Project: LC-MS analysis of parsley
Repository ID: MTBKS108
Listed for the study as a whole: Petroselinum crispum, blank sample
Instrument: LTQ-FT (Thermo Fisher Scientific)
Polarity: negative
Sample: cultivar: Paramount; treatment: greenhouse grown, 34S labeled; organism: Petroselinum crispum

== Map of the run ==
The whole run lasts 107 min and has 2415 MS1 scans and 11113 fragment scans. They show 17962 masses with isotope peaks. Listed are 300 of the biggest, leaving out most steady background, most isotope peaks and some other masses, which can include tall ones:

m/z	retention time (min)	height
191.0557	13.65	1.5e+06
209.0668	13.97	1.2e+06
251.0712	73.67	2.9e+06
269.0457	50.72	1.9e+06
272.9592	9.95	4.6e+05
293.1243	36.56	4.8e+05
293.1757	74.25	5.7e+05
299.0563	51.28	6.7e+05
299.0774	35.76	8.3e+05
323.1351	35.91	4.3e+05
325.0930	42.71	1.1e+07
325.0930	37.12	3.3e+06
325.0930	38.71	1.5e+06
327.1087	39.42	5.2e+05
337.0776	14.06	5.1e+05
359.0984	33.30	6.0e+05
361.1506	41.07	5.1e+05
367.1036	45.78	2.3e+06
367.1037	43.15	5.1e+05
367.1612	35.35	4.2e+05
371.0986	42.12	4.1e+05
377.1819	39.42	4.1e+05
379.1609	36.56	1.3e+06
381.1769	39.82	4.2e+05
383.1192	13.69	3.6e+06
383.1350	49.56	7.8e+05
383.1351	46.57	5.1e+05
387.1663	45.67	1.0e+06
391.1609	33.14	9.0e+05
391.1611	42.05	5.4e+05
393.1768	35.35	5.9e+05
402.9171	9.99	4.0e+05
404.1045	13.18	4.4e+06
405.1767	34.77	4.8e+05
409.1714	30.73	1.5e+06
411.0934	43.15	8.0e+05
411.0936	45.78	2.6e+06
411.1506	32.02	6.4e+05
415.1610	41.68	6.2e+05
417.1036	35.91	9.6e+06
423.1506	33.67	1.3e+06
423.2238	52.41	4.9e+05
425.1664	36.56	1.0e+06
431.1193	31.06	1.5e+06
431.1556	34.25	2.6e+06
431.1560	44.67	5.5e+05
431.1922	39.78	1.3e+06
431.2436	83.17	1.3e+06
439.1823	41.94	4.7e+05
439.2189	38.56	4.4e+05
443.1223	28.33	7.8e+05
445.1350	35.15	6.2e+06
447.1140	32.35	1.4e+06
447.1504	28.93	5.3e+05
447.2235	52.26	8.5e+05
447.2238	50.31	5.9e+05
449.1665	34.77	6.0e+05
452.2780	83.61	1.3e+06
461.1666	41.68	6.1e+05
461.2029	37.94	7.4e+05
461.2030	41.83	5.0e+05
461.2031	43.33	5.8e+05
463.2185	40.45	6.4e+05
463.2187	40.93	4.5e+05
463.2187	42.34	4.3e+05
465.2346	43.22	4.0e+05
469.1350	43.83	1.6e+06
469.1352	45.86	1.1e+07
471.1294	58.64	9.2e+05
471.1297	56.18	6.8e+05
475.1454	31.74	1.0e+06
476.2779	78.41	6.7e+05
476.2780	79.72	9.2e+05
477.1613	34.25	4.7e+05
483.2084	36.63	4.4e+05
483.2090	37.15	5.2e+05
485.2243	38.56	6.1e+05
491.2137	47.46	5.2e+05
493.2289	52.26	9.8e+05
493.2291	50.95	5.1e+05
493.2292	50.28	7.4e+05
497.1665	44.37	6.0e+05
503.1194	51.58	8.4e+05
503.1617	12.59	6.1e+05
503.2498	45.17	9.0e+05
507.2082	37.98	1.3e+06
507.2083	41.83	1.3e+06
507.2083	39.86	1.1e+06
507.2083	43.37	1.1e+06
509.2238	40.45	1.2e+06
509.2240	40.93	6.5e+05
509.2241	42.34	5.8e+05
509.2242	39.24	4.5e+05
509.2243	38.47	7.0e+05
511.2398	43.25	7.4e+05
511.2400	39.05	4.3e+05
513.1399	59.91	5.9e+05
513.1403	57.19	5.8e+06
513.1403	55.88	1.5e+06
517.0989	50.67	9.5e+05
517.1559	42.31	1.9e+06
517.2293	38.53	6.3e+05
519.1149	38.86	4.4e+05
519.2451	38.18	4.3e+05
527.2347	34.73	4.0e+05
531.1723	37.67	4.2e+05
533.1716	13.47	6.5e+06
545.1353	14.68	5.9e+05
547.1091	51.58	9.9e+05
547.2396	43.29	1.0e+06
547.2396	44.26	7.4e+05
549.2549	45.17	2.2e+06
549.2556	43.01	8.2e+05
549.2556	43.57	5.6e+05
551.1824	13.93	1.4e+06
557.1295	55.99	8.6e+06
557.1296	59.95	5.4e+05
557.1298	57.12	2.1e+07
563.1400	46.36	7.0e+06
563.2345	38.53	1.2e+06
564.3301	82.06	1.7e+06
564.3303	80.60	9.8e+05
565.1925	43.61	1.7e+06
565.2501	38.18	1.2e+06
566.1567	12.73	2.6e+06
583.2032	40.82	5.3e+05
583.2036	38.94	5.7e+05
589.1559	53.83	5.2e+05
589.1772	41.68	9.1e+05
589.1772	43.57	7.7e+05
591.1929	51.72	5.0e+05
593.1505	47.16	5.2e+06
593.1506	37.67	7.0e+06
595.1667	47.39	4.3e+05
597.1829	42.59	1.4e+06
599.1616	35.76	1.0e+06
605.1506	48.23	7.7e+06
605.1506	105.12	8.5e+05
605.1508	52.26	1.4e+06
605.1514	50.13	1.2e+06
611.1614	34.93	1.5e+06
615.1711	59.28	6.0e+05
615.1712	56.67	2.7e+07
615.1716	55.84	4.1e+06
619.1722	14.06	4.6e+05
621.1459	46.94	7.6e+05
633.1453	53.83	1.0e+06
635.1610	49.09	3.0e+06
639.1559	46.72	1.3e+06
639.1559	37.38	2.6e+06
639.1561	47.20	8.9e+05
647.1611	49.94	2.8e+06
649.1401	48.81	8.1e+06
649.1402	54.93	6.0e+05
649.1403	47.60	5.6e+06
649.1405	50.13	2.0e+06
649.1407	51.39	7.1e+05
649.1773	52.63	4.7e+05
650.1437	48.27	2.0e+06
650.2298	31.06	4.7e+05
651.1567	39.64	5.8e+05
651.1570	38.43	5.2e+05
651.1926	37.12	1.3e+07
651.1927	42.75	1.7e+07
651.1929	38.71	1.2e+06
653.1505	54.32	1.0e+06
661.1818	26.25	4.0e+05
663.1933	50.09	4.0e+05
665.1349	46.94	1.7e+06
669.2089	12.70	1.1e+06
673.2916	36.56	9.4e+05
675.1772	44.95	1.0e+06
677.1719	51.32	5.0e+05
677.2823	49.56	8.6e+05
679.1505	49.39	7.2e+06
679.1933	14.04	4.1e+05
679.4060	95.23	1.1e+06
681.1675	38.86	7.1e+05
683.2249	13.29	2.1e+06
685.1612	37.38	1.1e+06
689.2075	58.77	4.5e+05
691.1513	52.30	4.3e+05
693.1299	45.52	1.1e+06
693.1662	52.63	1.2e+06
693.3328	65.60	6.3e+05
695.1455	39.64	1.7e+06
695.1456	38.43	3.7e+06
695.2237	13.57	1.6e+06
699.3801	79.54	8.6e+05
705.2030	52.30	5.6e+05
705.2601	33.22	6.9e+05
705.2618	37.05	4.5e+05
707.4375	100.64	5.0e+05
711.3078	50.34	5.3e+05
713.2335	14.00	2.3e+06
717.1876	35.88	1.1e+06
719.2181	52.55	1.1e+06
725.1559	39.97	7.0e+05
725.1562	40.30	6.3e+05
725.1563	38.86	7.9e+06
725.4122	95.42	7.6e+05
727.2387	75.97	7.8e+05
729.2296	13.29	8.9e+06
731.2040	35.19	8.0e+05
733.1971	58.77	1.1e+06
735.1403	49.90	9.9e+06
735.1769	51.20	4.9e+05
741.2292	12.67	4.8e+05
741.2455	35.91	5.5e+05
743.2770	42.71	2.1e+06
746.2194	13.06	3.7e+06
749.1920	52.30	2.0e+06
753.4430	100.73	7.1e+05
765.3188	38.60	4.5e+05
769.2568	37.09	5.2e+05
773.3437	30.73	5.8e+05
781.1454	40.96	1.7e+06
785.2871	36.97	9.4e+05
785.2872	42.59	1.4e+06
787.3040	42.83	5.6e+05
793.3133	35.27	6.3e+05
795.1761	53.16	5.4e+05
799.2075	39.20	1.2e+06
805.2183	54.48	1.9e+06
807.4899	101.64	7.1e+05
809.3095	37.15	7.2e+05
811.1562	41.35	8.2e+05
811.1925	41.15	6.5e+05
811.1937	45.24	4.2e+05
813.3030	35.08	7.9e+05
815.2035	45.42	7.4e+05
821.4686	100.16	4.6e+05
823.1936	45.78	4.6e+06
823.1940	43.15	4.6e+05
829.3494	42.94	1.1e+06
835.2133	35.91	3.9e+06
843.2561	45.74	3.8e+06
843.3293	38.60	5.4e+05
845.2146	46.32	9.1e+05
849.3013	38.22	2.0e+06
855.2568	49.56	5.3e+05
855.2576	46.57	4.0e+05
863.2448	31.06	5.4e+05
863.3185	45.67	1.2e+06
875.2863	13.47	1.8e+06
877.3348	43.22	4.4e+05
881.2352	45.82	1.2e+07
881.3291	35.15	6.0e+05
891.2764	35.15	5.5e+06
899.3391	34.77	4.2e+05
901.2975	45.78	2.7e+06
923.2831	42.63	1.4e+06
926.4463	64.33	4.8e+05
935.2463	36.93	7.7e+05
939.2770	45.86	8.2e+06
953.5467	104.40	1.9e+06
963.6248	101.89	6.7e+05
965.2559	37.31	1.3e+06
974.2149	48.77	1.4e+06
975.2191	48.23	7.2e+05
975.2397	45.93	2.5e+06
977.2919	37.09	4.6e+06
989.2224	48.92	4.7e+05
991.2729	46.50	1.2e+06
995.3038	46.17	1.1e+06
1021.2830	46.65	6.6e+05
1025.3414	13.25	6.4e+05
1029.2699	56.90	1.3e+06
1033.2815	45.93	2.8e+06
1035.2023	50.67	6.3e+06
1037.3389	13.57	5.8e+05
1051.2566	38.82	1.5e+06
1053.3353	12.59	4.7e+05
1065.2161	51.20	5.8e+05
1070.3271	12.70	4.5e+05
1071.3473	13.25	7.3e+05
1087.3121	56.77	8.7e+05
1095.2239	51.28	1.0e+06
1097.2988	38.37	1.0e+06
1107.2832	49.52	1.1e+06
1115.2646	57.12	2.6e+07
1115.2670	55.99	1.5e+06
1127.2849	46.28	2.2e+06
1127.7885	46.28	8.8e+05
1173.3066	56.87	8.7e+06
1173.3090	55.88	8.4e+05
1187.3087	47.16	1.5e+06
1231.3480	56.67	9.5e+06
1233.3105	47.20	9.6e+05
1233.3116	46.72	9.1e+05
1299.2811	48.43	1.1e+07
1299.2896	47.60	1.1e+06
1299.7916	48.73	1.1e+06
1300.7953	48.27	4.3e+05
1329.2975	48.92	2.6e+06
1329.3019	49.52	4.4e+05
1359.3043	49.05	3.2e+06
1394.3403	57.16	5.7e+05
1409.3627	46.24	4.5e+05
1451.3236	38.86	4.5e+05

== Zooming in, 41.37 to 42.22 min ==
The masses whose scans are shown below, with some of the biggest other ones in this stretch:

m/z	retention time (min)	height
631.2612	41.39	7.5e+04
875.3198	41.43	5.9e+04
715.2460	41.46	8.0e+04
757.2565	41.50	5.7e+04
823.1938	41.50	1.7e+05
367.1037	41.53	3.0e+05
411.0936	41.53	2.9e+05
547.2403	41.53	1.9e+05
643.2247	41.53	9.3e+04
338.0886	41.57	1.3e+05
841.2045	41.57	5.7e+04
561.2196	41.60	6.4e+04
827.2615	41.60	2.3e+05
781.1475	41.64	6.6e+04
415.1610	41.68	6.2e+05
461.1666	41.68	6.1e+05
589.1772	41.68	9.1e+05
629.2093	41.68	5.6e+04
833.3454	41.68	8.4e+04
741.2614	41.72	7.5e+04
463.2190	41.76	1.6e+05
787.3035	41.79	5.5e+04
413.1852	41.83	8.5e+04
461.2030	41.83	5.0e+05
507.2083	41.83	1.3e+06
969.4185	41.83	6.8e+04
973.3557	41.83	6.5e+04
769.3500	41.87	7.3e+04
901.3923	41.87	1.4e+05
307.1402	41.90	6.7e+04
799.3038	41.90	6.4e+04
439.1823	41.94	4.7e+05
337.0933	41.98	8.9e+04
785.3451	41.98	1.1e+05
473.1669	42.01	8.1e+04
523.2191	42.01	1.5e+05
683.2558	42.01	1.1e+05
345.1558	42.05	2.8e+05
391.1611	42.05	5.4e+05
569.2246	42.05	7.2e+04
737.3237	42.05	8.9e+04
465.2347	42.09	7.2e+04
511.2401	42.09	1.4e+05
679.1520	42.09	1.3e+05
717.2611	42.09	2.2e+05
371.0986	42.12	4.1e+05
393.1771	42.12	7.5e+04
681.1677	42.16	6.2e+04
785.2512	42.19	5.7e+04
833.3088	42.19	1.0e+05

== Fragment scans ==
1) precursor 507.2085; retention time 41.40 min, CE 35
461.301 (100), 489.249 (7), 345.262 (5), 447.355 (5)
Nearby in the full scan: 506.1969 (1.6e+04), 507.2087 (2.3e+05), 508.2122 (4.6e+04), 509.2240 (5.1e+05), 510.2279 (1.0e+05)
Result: Tentative composition C22H35O13-. A better scan would help confirm this. Much of the strong signal is not assigned to this ion.

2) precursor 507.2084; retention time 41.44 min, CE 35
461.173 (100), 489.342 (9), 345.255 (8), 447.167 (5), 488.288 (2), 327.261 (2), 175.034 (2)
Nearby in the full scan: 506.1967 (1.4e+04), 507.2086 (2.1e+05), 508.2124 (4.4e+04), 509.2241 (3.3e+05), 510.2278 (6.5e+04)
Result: Tentative composition C22H35O13-. A better scan would help confirm this. Much of the strong signal is not assigned to this ion.

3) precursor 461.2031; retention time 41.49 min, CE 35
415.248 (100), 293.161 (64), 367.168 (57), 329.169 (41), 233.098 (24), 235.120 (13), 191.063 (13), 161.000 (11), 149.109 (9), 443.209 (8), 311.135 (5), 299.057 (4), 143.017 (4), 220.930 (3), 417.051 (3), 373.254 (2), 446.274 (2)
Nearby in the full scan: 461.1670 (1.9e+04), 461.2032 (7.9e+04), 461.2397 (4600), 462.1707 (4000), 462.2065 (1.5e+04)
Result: Tentative composition C21H33O11-. Another ion of the same compound would help confirm this. Much of the strong signal is not assigned to this ion.

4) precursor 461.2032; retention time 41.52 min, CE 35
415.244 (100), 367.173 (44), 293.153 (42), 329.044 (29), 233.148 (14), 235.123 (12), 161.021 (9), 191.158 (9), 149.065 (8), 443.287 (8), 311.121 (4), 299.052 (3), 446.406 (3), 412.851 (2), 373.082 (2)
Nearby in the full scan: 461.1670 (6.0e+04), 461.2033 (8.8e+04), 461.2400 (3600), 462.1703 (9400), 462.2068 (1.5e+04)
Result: Tentative composition C21H33O11-. Another ion of the same compound would help confirm this. Much of the strong signal is not assigned to this ion.

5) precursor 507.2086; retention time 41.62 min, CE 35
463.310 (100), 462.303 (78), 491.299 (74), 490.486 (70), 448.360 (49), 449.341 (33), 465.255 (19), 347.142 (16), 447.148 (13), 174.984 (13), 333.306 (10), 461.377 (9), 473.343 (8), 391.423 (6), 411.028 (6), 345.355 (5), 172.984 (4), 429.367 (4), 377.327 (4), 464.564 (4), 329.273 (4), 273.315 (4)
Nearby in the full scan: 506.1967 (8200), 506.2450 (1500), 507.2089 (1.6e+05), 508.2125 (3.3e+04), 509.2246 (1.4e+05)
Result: Tentative composition C22H35O13-. A better scan would help confirm this. Much of the strong signal is not assigned to this ion.

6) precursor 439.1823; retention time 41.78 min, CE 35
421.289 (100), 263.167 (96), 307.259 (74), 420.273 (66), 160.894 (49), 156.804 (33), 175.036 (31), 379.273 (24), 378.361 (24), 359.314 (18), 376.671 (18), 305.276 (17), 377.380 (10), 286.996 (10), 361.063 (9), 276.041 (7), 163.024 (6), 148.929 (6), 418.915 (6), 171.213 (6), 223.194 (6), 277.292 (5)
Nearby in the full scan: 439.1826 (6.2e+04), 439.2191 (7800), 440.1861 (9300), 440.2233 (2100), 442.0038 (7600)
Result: Tentative composition C18H31O12-. A better scan would help confirm this. Much of the strong signal is not assigned to this ion.

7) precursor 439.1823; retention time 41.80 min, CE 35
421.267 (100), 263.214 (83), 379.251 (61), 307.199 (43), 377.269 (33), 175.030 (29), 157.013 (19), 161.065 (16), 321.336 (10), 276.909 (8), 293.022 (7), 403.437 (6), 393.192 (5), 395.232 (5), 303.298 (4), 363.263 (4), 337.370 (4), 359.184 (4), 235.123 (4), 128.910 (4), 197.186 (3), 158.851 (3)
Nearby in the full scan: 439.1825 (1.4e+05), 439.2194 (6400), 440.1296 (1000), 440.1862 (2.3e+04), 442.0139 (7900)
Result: Tentative composition C18H31O12-. A better scan would help confirm this. Much of the strong signal is not assigned to this ion.

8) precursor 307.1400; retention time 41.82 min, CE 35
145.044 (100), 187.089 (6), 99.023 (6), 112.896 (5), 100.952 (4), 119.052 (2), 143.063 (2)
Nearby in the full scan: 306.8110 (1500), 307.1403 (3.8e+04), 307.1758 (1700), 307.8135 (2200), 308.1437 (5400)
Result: Tentative composition C13H23O8-. A better scan would help confirm this. Much of the strong signal is not assigned to this ion.

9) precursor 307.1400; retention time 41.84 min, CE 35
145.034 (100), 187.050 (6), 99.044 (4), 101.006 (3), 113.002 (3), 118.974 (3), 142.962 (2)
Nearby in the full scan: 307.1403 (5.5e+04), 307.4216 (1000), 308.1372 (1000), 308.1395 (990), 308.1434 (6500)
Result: Tentative composition C13H23O8-. A better scan would help confirm this. Much of the strong signal is not assigned to this ion.

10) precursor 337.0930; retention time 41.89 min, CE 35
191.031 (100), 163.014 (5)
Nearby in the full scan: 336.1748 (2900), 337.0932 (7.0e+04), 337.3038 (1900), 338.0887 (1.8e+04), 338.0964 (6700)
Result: Tentative composition C16H17O8-. A better scan would help confirm this. Much of the strong signal is not assigned to this ion.

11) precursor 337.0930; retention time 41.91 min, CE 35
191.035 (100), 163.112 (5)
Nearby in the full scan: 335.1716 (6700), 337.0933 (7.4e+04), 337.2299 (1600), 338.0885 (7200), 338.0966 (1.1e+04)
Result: Tentative composition C16H17O8-. Confidence 0.79.
Peak formulas, by exact mass: m/z 191.035 C10H7O4-

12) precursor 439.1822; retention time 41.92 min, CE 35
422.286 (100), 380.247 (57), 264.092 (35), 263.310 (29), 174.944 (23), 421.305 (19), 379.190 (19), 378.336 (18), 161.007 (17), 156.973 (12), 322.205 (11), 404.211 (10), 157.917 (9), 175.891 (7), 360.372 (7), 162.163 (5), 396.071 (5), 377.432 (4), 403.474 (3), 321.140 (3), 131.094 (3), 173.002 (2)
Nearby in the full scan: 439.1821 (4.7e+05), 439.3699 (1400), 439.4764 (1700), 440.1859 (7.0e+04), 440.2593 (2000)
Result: Tentative composition C18H31O12-. A better scan would help confirm this. Much of the strong signal is not assigned to this ion.

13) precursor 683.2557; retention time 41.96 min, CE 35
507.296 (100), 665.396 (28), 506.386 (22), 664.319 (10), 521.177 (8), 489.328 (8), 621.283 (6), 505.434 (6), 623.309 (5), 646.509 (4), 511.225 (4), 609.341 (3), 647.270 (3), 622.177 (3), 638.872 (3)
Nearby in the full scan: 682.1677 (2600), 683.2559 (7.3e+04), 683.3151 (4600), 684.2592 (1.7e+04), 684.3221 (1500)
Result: Tentative composition C32H43O16-. Another ion of the same compound would help confirm this.

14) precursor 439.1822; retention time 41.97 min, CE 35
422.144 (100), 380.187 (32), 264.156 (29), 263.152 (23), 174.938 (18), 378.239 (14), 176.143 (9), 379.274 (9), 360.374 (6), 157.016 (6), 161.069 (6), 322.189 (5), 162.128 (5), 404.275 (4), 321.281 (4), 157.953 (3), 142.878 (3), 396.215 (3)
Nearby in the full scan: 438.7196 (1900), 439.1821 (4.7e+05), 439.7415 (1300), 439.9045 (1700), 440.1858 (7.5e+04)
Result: Tentative composition C18H31O12-. A better scan would help confirm this.

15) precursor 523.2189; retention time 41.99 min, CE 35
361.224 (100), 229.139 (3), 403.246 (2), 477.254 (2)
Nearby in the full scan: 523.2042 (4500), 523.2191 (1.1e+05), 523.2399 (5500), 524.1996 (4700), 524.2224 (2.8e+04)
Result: Tentative composition C26H35O11-. A better scan would help confirm this.

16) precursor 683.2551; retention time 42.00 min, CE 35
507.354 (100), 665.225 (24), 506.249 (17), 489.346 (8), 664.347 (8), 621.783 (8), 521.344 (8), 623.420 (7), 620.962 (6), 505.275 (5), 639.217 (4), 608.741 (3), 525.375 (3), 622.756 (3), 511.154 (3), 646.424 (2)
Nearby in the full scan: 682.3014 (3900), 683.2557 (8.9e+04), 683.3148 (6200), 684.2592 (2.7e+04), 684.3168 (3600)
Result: Tentative composition C32H43O16-. Another ion of the same compound would help confirm this. Much of the strong signal is not assigned to this ion.

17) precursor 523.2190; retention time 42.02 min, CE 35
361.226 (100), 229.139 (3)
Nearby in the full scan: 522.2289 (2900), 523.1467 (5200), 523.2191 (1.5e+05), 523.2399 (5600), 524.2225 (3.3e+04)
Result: Tentative composition C26H35O11-. A better scan would help confirm this.

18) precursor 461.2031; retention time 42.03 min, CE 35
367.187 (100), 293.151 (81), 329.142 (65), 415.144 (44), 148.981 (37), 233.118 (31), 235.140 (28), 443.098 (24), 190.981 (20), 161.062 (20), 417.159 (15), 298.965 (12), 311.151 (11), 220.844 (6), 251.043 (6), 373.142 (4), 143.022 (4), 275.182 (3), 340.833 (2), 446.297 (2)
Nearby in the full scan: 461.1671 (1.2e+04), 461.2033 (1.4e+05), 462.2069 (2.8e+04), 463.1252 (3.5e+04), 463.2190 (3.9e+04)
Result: Tentative formulas, best first: C23H30FN4O3S- 0.19. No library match.

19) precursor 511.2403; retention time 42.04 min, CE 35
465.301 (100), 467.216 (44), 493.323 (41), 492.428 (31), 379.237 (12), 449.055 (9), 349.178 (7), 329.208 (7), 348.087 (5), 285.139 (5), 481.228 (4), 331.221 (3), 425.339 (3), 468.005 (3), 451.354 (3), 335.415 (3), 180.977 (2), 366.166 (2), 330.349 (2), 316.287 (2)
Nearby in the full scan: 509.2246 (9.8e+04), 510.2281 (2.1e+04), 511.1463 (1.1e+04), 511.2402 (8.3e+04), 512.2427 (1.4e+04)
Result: Tentative composition C22H39O13-. A better scan would help confirm this. Much of the strong signal is not assigned to this ion.

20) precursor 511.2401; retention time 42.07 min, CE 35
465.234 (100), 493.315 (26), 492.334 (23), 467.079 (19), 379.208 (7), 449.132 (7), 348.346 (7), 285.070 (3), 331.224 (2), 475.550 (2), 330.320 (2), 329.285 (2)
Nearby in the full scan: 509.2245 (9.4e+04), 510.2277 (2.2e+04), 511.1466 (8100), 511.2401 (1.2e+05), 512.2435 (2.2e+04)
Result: Tentative composition C22H39O13-. A better scan would help confirm this. Confidence 0.86.
Peak formulas, by exact mass: m/z 465.234 C21H37O11-

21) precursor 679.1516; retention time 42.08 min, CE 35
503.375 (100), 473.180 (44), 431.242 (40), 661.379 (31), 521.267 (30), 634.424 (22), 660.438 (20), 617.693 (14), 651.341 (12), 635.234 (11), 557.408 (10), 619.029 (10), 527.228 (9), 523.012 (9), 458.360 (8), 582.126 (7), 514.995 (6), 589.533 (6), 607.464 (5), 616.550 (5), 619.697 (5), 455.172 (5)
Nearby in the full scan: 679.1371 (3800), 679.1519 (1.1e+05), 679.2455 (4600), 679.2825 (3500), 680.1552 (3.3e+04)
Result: Tentative composition C30H31O18-. Much of the strong signal is not assigned to this ion.

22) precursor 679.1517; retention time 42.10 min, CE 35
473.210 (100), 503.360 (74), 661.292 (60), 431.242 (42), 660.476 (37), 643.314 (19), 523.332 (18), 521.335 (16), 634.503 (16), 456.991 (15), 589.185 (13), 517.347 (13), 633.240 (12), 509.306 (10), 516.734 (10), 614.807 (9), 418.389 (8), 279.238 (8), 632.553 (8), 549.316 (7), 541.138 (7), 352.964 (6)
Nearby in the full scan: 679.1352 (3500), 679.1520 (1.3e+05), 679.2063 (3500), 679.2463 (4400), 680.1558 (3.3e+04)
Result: Tentative composition C30H31O18-. A better scan would help confirm this. Much of the strong signal is not assigned to this ion.

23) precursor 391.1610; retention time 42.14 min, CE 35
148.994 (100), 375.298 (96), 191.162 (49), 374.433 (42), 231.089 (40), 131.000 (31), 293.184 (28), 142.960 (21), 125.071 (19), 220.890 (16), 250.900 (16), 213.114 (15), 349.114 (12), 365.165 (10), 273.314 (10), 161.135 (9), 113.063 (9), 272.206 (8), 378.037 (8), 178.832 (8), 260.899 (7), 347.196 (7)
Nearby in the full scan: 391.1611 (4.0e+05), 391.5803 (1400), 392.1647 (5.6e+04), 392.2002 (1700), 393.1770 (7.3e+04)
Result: Precursor loses C3H6 to 349.114, H3PO4 to 293.184. No confident formula. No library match.

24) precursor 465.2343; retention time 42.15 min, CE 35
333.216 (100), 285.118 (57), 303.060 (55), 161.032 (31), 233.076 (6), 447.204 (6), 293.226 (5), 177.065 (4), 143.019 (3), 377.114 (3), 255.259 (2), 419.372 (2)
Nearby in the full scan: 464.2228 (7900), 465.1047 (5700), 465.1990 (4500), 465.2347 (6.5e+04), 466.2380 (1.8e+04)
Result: Comes out with scan 20, whose fragments include this mass, so it may be a piece formed before the scan. Going by this scan only: Tentative composition C21H37O11-. Another ion of the same compound would help confirm this. Much of the strong signal is not assigned to this ion.

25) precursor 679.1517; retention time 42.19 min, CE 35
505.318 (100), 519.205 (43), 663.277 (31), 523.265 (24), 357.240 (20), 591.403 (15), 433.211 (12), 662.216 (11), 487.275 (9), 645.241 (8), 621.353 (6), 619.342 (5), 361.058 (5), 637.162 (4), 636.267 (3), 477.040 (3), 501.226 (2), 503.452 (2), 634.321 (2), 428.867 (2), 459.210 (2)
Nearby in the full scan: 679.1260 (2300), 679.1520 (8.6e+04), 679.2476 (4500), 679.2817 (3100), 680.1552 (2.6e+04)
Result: Tentative composition C30H31O18-. A better scan would help confirm this. Much of the strong signal is not assigned to this ion.

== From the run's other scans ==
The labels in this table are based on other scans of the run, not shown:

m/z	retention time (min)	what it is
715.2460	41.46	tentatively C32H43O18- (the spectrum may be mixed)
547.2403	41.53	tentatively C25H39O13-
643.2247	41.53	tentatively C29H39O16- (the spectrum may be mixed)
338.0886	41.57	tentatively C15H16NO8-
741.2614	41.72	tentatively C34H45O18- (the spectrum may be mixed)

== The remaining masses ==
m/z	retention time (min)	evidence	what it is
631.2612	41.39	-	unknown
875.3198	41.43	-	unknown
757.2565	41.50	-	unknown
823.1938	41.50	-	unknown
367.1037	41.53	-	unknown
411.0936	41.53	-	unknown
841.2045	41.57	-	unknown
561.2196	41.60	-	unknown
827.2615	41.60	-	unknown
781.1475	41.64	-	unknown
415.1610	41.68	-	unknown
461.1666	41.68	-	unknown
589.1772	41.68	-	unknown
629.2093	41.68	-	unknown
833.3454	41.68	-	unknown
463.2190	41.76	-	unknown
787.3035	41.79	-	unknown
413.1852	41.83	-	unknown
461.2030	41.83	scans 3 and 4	tentatively C21H33O11- (the spectrum may be mixed)
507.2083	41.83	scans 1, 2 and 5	tentatively C22H35O13- (the spectrum may be mixed)
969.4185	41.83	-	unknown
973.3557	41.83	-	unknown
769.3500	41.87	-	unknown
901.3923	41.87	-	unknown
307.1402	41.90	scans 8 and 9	tentatively C13H23O8- (the spectrum may be mixed)
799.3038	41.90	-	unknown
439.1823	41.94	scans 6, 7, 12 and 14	tentatively C18H31O12- (the spectrum may be mixed)
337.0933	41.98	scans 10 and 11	tentatively C16H17O8- (the spectrum may be mixed)
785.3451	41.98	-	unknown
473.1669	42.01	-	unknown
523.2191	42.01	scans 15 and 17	tentatively C26H35O11-
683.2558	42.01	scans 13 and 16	tentatively C32H43O16-
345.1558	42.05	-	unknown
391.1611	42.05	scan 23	unknown
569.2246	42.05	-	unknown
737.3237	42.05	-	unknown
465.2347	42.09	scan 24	tentatively C21H37O11- (the spectrum may be mixed)
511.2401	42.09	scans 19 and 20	tentatively C22H39O13- (the spectrum may be mixed)
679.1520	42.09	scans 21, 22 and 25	tentatively C30H31O18- (the spectrum may be mixed)
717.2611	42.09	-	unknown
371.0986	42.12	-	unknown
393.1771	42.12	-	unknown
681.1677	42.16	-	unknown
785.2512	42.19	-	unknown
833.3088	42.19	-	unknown